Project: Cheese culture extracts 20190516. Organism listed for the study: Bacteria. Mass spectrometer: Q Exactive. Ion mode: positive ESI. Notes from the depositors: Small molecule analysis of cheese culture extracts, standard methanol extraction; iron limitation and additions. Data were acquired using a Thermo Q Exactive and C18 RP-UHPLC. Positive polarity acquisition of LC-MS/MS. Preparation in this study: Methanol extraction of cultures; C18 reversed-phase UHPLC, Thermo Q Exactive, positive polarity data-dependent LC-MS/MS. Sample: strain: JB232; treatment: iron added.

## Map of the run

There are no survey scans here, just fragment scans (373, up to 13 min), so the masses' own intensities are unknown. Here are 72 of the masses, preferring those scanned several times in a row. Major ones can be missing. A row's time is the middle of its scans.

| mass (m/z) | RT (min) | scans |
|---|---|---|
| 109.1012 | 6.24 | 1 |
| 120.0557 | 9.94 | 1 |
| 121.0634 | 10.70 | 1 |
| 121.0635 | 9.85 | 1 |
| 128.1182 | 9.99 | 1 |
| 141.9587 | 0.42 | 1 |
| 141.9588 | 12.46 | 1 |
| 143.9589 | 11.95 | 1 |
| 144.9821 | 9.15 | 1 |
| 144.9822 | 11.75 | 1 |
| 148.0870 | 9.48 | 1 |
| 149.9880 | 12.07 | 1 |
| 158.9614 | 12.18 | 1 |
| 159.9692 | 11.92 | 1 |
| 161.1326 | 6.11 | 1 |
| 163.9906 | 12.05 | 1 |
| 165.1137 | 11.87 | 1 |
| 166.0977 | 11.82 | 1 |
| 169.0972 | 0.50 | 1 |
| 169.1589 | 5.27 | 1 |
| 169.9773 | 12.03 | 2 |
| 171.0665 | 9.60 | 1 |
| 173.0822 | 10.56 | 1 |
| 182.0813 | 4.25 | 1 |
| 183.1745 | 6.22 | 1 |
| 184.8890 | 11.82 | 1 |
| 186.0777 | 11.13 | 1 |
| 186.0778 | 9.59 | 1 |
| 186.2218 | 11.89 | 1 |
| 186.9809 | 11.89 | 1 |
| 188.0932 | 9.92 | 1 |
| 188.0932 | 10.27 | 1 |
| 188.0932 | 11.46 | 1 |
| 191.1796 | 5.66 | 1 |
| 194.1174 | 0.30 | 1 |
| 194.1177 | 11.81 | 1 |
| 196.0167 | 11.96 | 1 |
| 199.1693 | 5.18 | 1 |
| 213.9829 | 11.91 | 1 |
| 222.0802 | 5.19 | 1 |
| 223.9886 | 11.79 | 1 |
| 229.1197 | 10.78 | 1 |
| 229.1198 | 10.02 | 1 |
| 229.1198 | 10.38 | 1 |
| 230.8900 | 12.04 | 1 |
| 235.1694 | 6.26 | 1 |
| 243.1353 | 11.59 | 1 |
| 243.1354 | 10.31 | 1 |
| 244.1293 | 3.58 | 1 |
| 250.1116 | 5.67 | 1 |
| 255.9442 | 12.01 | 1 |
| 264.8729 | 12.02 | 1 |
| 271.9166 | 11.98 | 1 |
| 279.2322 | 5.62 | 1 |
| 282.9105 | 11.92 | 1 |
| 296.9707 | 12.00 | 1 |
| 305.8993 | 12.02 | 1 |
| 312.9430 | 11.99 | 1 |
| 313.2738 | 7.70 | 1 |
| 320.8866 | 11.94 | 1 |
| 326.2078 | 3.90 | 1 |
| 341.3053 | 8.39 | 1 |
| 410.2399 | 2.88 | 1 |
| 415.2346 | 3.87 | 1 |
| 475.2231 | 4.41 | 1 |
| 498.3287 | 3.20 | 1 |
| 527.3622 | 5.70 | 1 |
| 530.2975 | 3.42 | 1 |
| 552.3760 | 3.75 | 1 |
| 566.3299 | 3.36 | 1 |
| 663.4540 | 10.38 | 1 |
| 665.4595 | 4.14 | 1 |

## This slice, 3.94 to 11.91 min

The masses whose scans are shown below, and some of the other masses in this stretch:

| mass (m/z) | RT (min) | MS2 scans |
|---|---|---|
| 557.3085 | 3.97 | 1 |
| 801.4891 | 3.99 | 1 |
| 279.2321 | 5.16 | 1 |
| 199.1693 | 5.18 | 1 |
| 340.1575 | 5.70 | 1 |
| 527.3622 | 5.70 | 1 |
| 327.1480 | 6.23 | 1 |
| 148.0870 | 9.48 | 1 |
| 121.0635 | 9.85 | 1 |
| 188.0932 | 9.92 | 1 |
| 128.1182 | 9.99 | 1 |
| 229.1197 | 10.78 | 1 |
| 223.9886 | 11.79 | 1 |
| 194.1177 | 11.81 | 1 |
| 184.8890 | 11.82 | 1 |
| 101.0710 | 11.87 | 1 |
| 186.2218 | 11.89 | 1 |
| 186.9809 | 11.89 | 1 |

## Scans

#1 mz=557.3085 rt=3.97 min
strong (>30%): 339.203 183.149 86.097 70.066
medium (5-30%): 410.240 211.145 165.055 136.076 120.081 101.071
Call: C28H41N6O6+; most likely C28H40N6O6 as [M+H]+. No structure assigned.
Annotated peaks:
  70.066 C4H8N+
  86.097 C5H12N+
  101.071 C4H9N2O+
  120.081 C8H10N+
  136.076 C8H10NO+
  165.055 C9H9O3+
  183.149 C10H19N2O+
  211.145 C11H19N2O2+
  339.203 C16H27N4O4+
  410.240 C19H32N5O5+ (loss of C9H9NO)

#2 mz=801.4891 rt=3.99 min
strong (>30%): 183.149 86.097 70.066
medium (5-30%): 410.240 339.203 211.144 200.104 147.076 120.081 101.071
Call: Fragments with one fitting formula: 147.076 C5H11N2O3+, 120.081 C8H10N+, 101.071 C4H9N2O+, 86.097 C5H12N+, 70.066 C4H8N+. Commonly read as 86.097 (leucine or isoleucine immonium), 70.066 (proline immonium), though other structures fit.

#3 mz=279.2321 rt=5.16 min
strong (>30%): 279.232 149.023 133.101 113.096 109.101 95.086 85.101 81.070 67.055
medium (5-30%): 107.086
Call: Composition C18H31O2+; not identified further. Class: Fatty Acyls.
Annotated peaks:
  67.055 C5H7+
  81.070 C6H9+ (loss of C12H22O2)
  85.101 C6H13+ (loss of C12H18O2)
  95.086 C7H11+ (loss of C11H20O2)
  107.086 C8H11+ (loss of C10H20O2)
  109.101 C8H13+ (loss of C10H18O2)
  113.096 C7H13O+ (loss of C11H18O)
  133.101 C10H13+ (loss of C8H18O2)
  279.232 C18H31O2+ (precursor)

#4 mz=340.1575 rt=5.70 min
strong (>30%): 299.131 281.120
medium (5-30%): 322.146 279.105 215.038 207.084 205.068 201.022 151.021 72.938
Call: Probably not a sample metabolite as such: iron adduct ion, FeC17H29N2Na+.

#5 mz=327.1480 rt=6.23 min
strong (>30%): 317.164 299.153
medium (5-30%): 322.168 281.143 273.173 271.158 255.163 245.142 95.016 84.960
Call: Probably not a sample metabolite as such: calcium adduct ion, CaC15H27O5+.

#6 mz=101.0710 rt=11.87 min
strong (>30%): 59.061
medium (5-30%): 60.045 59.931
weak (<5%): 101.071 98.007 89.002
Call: C4H9N2O+; most likely C4H8N2O as [M+H]+. No structure assigned.
Annotated peaks:
  59.061 C2H7N2+ (loss of C2H2O)
  60.045 C2H6NO+ (loss of C2H3N)
  101.071 C4H9N2O+ (precursor)

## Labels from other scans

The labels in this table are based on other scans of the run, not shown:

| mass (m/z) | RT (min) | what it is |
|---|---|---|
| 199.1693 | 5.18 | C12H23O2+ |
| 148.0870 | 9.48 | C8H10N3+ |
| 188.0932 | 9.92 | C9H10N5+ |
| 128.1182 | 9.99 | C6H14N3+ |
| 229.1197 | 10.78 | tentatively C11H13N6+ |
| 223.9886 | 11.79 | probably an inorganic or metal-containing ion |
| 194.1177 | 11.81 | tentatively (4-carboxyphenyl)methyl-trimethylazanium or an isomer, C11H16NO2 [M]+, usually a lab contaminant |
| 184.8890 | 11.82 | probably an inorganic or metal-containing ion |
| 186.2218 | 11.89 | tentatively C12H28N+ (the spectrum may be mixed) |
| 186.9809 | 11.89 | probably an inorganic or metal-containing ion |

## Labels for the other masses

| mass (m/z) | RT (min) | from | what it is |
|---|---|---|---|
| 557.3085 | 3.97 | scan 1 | probably C28H40N6O6 [M+H]+ |
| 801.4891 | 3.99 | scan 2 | no label |
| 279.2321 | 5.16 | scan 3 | C18H31O2+ |
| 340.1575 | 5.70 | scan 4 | probably an iron adduct ion |
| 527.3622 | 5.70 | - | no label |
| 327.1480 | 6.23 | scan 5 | probably a calcium adduct ion |
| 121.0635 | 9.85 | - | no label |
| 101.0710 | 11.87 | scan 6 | probably C4H8N2O [M+H]+ |